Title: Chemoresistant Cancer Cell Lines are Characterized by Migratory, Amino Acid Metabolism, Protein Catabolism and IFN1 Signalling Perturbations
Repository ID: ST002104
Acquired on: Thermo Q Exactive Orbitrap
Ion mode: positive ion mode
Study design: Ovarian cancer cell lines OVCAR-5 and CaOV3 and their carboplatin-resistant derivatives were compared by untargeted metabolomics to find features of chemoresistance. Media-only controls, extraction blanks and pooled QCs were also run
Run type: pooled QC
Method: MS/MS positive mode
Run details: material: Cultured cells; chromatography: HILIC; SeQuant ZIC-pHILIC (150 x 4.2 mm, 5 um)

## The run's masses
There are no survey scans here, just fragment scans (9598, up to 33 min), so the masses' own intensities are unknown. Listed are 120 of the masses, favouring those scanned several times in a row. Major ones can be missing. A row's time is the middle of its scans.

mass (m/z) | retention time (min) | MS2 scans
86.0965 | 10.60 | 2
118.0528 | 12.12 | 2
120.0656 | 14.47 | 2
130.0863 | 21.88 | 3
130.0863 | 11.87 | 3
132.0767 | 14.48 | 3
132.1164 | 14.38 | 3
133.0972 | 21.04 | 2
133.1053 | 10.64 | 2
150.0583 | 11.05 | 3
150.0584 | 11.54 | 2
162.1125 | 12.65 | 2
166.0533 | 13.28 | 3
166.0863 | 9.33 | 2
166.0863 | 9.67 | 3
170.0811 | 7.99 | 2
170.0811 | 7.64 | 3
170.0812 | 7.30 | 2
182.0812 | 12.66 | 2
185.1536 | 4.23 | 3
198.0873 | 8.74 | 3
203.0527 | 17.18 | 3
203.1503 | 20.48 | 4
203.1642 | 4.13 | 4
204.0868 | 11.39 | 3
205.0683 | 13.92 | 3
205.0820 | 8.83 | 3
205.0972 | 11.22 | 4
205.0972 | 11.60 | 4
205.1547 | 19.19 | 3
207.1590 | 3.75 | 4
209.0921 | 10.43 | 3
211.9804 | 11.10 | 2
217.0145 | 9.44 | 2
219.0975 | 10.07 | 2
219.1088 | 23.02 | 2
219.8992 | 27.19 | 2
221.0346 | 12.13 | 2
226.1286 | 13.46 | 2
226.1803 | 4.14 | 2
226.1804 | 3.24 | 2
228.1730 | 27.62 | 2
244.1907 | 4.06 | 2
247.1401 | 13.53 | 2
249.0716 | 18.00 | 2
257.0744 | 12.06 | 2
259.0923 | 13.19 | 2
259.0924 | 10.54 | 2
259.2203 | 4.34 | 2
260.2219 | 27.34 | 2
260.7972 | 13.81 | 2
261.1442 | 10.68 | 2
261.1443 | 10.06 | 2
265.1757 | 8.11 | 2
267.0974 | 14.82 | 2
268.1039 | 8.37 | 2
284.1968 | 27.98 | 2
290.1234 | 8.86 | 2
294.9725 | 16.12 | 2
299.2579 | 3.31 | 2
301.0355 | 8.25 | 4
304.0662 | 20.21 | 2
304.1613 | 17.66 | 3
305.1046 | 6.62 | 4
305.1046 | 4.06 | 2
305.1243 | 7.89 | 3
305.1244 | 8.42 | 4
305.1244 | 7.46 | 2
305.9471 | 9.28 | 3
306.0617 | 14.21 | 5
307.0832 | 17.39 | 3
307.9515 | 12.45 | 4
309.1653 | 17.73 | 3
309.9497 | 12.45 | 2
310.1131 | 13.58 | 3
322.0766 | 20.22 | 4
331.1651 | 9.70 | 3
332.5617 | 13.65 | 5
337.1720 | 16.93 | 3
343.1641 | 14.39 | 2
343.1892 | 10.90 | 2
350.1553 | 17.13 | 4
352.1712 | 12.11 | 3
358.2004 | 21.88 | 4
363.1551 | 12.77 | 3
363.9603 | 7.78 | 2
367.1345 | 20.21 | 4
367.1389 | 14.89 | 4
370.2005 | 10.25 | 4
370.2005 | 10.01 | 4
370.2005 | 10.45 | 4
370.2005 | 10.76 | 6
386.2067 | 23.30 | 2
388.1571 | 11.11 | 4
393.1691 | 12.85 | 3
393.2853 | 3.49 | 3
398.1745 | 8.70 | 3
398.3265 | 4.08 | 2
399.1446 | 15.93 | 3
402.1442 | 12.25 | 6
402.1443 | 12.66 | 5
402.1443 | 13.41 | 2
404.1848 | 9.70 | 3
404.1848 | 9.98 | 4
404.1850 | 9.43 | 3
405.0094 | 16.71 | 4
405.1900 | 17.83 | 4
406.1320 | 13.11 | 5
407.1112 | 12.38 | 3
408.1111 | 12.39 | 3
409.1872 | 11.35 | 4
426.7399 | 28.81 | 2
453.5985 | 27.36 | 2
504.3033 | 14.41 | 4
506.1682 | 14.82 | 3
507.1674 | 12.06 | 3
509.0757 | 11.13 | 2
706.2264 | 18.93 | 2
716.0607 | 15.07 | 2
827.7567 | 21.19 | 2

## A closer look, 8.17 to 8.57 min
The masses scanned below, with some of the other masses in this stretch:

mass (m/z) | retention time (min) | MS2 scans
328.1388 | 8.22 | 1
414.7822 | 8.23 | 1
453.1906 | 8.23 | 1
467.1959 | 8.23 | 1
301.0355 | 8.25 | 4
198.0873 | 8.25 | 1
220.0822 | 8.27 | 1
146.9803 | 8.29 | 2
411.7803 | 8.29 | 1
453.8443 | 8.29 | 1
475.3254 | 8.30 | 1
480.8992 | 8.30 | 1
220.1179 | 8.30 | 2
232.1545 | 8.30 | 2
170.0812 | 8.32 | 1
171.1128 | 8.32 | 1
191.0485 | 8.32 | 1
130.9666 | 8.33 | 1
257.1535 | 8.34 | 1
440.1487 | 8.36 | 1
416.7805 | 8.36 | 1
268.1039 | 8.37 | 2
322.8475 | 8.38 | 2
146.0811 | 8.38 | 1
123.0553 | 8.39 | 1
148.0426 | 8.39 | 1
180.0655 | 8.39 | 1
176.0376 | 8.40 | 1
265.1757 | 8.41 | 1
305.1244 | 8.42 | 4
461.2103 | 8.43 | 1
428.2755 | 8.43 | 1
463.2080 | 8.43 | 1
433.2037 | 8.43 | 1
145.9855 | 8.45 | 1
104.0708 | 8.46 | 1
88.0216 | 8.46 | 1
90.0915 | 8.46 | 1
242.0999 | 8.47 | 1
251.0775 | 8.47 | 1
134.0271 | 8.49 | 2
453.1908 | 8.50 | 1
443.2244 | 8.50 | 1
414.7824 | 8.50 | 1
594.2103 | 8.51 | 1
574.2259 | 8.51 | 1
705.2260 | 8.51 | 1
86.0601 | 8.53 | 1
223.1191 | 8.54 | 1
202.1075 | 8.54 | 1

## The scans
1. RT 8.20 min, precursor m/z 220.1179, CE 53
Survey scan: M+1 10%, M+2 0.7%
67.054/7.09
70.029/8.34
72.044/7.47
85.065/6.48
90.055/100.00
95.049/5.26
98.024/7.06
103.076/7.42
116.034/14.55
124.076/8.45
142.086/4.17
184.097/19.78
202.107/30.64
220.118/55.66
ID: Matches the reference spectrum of pantothenic acid. Formula C9H17NO5, ion [M+H]+, structure CC(C)(CO)C(O)C(=O)NCCC(=O)O. (Organic oxygen compounds > Organooxygen compounds)

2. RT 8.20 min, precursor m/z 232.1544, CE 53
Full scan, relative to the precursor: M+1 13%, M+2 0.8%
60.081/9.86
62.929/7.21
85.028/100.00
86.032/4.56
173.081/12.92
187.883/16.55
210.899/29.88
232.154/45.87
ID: Level 3: CAR 4:0 | C11H21NO4 | [M+H]+.

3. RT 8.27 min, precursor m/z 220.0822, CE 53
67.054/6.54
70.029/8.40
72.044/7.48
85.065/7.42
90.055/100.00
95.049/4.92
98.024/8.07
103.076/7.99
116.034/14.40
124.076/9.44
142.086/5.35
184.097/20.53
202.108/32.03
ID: Composition C8H14NO6+; not identified further.

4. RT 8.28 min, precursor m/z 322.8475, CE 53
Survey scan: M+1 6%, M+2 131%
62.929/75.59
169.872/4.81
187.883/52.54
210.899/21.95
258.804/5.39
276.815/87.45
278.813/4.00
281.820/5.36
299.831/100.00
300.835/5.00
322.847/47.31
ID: Likely inorganic or metal-containing ion.

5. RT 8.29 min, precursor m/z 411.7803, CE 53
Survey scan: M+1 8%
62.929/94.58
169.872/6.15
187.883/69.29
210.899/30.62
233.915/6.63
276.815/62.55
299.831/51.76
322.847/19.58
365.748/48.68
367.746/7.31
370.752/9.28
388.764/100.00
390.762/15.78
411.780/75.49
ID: Likely inorganic or metal-containing ion.

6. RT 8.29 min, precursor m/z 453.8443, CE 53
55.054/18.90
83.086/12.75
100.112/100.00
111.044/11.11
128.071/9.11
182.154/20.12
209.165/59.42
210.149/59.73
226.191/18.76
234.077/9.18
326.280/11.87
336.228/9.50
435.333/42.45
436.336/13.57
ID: Fragments with one fitting formula: 128.071 C6H10NO2+, 111.044 C6H7O2+, 100.112 C6H14N+, 83.086 C6H11+, 55.054 C4H7+. Formula: undetermined. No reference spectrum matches. The spectrum may be mixed.

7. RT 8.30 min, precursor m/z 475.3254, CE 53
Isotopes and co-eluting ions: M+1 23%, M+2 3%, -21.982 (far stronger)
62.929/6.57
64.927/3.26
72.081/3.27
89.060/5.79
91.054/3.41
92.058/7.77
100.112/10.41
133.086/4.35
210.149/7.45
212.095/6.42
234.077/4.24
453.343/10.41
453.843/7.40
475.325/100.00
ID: Fragments with one fitting formula: 133.086 C6H13O3+, 100.112 C6H14N+, 91.054 C7H7+, 89.060 C4H9O2+, 72.081 C4H10N+. Often a marker: 133.086 (polyethylene glycol unit), 91.054 (benzyl or tropylium), 89.060 (polyethylene glycol unit); isomers are possible. Formula: undetermined. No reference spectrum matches.

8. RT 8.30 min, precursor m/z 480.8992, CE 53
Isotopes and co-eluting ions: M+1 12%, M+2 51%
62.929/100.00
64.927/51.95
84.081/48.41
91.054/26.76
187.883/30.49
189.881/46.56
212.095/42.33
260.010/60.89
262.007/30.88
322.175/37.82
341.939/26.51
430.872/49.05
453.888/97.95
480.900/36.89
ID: Mass differences fit HCN to 453.888. Fragments with one fitting formula: 91.054 C7H7+, 84.081 C5H10N+. Often a marker: 91.054 (benzyl or tropylium), 84.081 (lysine or pipecolate immonium); isomers are possible. Formula: undetermined. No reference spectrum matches.

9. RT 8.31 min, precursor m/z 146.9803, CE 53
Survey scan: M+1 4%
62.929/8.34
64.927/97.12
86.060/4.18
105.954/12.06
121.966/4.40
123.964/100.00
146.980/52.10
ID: Likely inorganic or metal-containing ion.

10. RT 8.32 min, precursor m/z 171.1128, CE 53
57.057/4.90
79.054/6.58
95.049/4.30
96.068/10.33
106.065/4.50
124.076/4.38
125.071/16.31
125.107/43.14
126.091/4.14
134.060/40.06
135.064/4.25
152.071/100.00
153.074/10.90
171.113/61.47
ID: Mass differences fit CH2O2 to 125.107, C2H6O to 125.071. C8H15N2O2+; most likely C8H14N2O2 as [M+H]+. No structure assigned.

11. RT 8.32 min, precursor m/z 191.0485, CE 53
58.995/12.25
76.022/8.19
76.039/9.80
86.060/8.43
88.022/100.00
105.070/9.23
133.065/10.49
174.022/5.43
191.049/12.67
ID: C6H11N2O3S+; most likely C6H10N2O3S as [M+H]+. No structure assigned. Likely class: Carboxylic acids and derivatives.
Possible structures for C6H10N2O3S [M+H]+ (probability):
22% 2-[[(4R)-1,3-thiazolidine-4-carbonyl]amino]acetic acid, O=C(O)CNC(=O)C1CSCN1 (in silico)
78% none of these

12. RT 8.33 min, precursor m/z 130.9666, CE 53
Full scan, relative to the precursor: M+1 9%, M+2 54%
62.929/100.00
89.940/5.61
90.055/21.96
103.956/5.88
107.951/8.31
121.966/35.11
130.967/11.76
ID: Probably not a sample metabolite as such: copper adduct ion, CuC3H4N2+.

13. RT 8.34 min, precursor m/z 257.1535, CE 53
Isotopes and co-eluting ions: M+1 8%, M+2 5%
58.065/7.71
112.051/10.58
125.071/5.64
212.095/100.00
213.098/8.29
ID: Tentative composition C17H21O2+. The call may need more than this one scan. Much of the strong signal is not assigned to this ion.

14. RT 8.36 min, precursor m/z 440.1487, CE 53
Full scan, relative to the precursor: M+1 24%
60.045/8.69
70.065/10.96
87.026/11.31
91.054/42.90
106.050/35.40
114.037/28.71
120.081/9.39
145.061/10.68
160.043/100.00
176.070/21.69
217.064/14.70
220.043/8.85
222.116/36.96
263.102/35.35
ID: Tentative composition C19H26N3O7S+.
Possible structures for C19H25N3O7S [M+H]+ (probability):
11% CC1(C)SC(C(NC(=O)Cc2ccccc2)C(=O)NC(CO)C(=O)O)NC1C(=O)O (in silico)
5% CC1(C)SC(C(N=C(O)Cc2ccccc2)C(=O)OCC(N)C(=O)O)NC1C(=O)O
84% none of these

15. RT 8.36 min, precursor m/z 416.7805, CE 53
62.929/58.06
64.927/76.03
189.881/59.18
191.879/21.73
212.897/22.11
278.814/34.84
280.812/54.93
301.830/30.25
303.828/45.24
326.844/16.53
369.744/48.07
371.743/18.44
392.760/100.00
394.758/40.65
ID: Likely inorganic or metal-containing ion.

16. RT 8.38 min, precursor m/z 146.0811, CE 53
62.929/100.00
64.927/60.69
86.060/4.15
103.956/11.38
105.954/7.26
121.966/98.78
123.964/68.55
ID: Tentative composition C6H12NO3+. The call may need more than this one scan. Much of the strong signal is not assigned to this ion. The spectrum may be mixed.

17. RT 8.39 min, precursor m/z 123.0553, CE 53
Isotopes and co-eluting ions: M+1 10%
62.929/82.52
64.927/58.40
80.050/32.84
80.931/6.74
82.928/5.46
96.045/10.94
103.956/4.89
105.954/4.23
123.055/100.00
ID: Mass differences fit HCN to 96.045, HNCO to 80.050. Composition C6H7N2O+; not identified further.

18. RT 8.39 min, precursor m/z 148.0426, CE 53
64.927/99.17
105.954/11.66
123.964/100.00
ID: Composition C5H10NO2S+; not identified further. Possibly formed in the source. Much of the strong signal is not assigned to this ion. The spectrum may be mixed.

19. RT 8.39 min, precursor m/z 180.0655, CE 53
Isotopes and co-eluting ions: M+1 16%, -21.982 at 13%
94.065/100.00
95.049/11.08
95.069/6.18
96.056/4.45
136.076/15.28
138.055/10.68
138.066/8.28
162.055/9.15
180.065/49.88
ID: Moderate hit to 4-Acetamidobenzoic acid, CC(=O)Nc1ccc(C(=O)O)cc1; C9H9NO3 as [M+H]+. The formula is firmer than the structure. Belongs to Benzenoids / Benzene and substituted derivatives.

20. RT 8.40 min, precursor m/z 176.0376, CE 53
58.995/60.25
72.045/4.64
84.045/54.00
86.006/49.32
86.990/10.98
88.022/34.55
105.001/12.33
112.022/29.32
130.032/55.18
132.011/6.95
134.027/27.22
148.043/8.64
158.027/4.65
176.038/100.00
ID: Composition C6H10NO3S+; not identified further. Likely class: Carboxylic acids and derivatives.
Possible structures for C6H9NO3S [M+H]+ (probability):
26% 2-acetyl-1,3-thiazolidine-4-carboxylic acid, CC(=O)C1NC(C(=O)O)CS1
3% O=CCC1NC(C(=O)O)CS1 (in silico)
71% none of these

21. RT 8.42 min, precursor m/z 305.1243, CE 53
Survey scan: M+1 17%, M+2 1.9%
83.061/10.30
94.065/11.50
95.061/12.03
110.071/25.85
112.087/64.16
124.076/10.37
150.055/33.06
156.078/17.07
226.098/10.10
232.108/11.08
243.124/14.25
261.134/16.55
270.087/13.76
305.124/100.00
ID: C14H17N4O4+; most likely C14H16N4O4 as [M+H]+. No structure assigned. Likely class: Carboxylic acids and derivatives.
Possible structures for C14H16N4O4 [M+H]+ (probability):
30% Cc1ncc(CO)c(C2NC(C(=O)O)Cc3[nH]cnc32)c1O
11% Cc1ncc(CO)c(C=NC(Cc2cnc[nH]2)C(=O)O)c1O
5% Histamine-betaxanthin, O=C(O)C1=CC(=CC=NCCc2cnc[nH]2)CC(C(=O)O)N1
54% none of these

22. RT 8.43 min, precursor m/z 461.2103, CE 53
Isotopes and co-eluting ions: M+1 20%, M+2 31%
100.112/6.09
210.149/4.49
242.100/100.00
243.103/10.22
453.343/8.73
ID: Composition C18H34N2NaO10+; not identified further.

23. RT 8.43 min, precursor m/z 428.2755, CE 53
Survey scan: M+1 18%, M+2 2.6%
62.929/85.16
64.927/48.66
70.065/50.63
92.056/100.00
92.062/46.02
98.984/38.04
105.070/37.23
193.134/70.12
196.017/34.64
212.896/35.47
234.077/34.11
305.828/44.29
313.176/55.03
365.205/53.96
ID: Fragments with one fitting formula: 105.070 C8H9+, 70.065 C4H8N+. Often a marker: 70.065 (proline immonium); isomers are possible. Formula: undetermined. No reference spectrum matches.

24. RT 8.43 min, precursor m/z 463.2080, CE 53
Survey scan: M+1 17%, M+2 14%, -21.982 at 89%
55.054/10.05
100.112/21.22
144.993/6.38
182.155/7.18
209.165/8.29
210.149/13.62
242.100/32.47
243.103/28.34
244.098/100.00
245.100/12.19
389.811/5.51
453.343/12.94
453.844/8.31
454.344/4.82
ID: Tentative composition C18H34N2NaO10+. The selected precursor is its M+2 isotope peak.

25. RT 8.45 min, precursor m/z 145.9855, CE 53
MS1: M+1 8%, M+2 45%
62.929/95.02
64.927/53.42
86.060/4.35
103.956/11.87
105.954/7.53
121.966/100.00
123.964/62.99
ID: Likely inorganic or metal-containing ion.

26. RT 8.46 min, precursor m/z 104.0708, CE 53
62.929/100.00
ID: Tentative composition C4H10NO2+. This ion alone may not settle the call. Much of the strong signal is not assigned to this ion. The spectrum may be mixed.

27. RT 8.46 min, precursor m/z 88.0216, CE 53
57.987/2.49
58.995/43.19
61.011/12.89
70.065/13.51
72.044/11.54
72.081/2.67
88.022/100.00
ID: Composition C3H6NS+; not identified further. Possibly formed in the source.

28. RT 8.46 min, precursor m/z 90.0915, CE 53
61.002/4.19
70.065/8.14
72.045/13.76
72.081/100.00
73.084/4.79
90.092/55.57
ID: Mass differences fit H2O to 72.081. [M+H]+ of C4H11NO; a weak lead is Dimethylethanolamine, CN(C)CCO or something close to it. Likely class: Organonitrogen compounds. The spectrum may be mixed.
Possible structures for C4H11NO [M+H]+ (probability):
44% Dimethylethanolamine, CN(C)CCO
56% none of these

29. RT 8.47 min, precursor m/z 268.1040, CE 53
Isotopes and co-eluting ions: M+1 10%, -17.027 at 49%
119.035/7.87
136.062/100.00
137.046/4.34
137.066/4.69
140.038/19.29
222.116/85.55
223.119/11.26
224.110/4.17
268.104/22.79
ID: Mass differences fit C5H8O4 to 136.062. [M+H]+ of C10H13N5O4; a weak lead is Adenosine, Nc1ncnc2c1ncn2C1OC(CO)C(O)C1O or something close to it. Likely class: Purine nucleosides.
Possible structures for C10H13N5O4 [M+H]+ (probability):
23% Adenosine, Nc1ncnc2c1ncn2C1OC(CO)C(O)C1O
9% 2-(6-aminopurin-9-yl)-5-methoxyoxolane-3,4-diol, COC1OC(n2cnc3c(N)ncnc32)C(O)C1O
4% 2-(hydroxymethyl)-5-(2-imino-1H-purin-9-yl)oxolane-3,4-diol, N=c1nc2c(c[nH]1)ncn2C1OC(CO)C(O)C1O
64% none of these

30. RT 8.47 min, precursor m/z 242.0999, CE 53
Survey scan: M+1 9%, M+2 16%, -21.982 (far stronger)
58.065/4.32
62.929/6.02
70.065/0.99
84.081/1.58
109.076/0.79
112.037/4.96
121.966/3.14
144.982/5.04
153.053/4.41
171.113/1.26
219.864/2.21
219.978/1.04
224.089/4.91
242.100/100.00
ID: Mass differences fit H2O to 224.089. Composition C9H17NNaO5+; not identified further.

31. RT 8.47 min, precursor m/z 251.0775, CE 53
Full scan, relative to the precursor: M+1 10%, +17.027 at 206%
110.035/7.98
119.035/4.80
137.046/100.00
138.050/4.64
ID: C10H11N4O4+; most likely C10H10N4O4 as [M+H]+. No structure assigned.
Possible structures for C10H10N4O4 [M+H]+ (probability):
7% O=c1[nH]cnc2c1ncn2C1OC(CO)=CC1O
4% O=c1[nH]cnc2c1ncn2C1C=C(O)C(CO)O1 (in silico)
89% none of these

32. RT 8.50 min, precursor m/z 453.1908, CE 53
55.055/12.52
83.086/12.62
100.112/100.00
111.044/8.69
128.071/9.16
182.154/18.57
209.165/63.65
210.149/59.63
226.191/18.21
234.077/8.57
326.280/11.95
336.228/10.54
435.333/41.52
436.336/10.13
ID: Fragments with one fitting formula: 128.071 C6H10NO2+, 111.044 C6H7O2+, 100.112 C6H14N+, 83.086 C6H11+, 55.055 C4H7+. Formula: undetermined. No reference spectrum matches. The spectrum may be mixed.

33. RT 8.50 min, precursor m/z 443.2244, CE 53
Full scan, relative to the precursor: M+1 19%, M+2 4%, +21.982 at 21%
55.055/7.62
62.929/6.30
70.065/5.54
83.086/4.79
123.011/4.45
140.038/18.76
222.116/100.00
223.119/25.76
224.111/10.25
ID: Possibly a dimer of the ion at 222.116. Fragments with one fitting formula: 70.065 C4H8N+, 55.055 C4H7+. Formula: undetermined. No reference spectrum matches.

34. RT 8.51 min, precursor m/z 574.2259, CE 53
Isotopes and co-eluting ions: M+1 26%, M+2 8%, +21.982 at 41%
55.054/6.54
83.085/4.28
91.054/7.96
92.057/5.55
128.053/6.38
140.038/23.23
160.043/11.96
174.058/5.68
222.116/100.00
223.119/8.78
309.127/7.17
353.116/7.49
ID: Fragments with one fitting formula: 91.054 C7H7+, 55.054 C4H7+. Formula: undetermined. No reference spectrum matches.

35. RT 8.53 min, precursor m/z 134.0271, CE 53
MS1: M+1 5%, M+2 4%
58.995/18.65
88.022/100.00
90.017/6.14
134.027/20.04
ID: C4H7NO2S, seen as [M+H]+. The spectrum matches Thiazolidine-4-carboxylic acid, OC(=O)C1CSCN1 (MSI level 2). Isomers are not excluded. Class: Carboxylic acids and derivatives.

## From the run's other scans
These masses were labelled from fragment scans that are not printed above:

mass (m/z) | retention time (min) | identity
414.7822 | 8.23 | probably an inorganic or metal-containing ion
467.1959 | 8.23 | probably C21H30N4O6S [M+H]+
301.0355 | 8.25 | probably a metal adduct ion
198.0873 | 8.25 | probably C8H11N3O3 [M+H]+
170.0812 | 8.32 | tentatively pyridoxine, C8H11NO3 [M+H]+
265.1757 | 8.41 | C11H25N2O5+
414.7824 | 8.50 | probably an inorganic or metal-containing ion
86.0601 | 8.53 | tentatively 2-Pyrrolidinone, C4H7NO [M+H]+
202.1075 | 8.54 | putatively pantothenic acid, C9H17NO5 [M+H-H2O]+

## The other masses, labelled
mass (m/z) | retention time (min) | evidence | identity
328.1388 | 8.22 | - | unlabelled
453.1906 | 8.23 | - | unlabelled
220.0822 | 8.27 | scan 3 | C8H14NO6+
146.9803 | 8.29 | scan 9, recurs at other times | probably an inorganic or metal-containing ion (perhaps background, or a peak's tail)
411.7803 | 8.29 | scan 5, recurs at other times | probably an inorganic or metal-containing ion (perhaps background, or a peak's tail)
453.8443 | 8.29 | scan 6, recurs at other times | unlabelled (perhaps background, or a peak's tail)
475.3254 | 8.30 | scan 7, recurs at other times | unlabelled (perhaps background, or a peak's tail)
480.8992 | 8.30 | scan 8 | unlabelled
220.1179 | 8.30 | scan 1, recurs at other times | putatively pantothenic acid, C9H17NO5 [M+H]+ (perhaps background, or a peak's tail)
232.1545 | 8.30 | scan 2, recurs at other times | CAR 4:0, C11H21NO4 [M+H]+ (perhaps background, or a peak's tail)
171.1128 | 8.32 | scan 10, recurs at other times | probably C8H14N2O2 [M+H]+ (perhaps background, or a peak's tail)
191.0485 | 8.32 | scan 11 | probably C6H10N2O3S [M+H]+
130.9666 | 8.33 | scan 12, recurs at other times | probably a copper adduct ion (perhaps background, or a peak's tail)
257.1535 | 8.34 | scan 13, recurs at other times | tentatively C17H21O2+ (the spectrum may be mixed) (perhaps background, or a peak's tail)
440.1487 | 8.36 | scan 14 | tentatively C19H26N3O7S+
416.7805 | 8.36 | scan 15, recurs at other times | probably an inorganic or metal-containing ion (perhaps background, or a peak's tail)
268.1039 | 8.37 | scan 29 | tentatively Adenosine or an isomer, C10H13N5O4 [M+H]+
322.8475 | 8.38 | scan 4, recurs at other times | probably an inorganic or metal-containing ion (perhaps background, or a peak's tail)
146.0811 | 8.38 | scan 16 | tentatively C6H12NO3+ (the spectrum may be mixed)
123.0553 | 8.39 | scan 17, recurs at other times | probably C6H7N2O+ (perhaps background, or a peak's tail)
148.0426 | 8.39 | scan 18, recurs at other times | probably C5H10NO2S+ (the spectrum may be mixed) (perhaps background, or a peak's tail)
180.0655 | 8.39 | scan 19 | tentatively 4-Acetamidobenzoic acid or an isomer, C9H9NO3 [M+H]+
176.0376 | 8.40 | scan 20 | C6H10NO3S+
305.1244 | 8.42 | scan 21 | probably C14H16N4O4 [M+H]+
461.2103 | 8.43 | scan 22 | C18H34N2NaO10+
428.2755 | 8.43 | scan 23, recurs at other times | unlabelled (perhaps background, or a peak's tail)
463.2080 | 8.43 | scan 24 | perhaps an isotope peak of C18H34N2NaO10+
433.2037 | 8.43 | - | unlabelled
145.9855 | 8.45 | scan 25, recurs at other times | probably an inorganic or metal-containing ion (perhaps background, or a peak's tail)
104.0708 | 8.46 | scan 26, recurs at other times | tentatively C4H10NO2+ (the spectrum may be mixed) (perhaps background, or a peak's tail)
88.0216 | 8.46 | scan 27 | C3H6NS+
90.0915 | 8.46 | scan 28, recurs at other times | tentatively Dimethylethanolamine or an isomer, C4H11NO [M+H]+ (the spectrum may be mixed) (perhaps background, or a peak's tail)
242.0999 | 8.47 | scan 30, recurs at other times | probably C9H17NNaO5+ (perhaps background, or a peak's tail)
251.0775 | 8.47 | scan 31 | probably C10H10N4O4 [M+H]+
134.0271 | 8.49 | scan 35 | putatively Thiazolidine-4-carboxylic acid, C4H7NO2S [M+H]+
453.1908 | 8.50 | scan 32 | unlabelled
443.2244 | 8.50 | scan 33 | unlabelled
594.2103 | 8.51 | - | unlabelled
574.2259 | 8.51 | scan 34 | unlabelled
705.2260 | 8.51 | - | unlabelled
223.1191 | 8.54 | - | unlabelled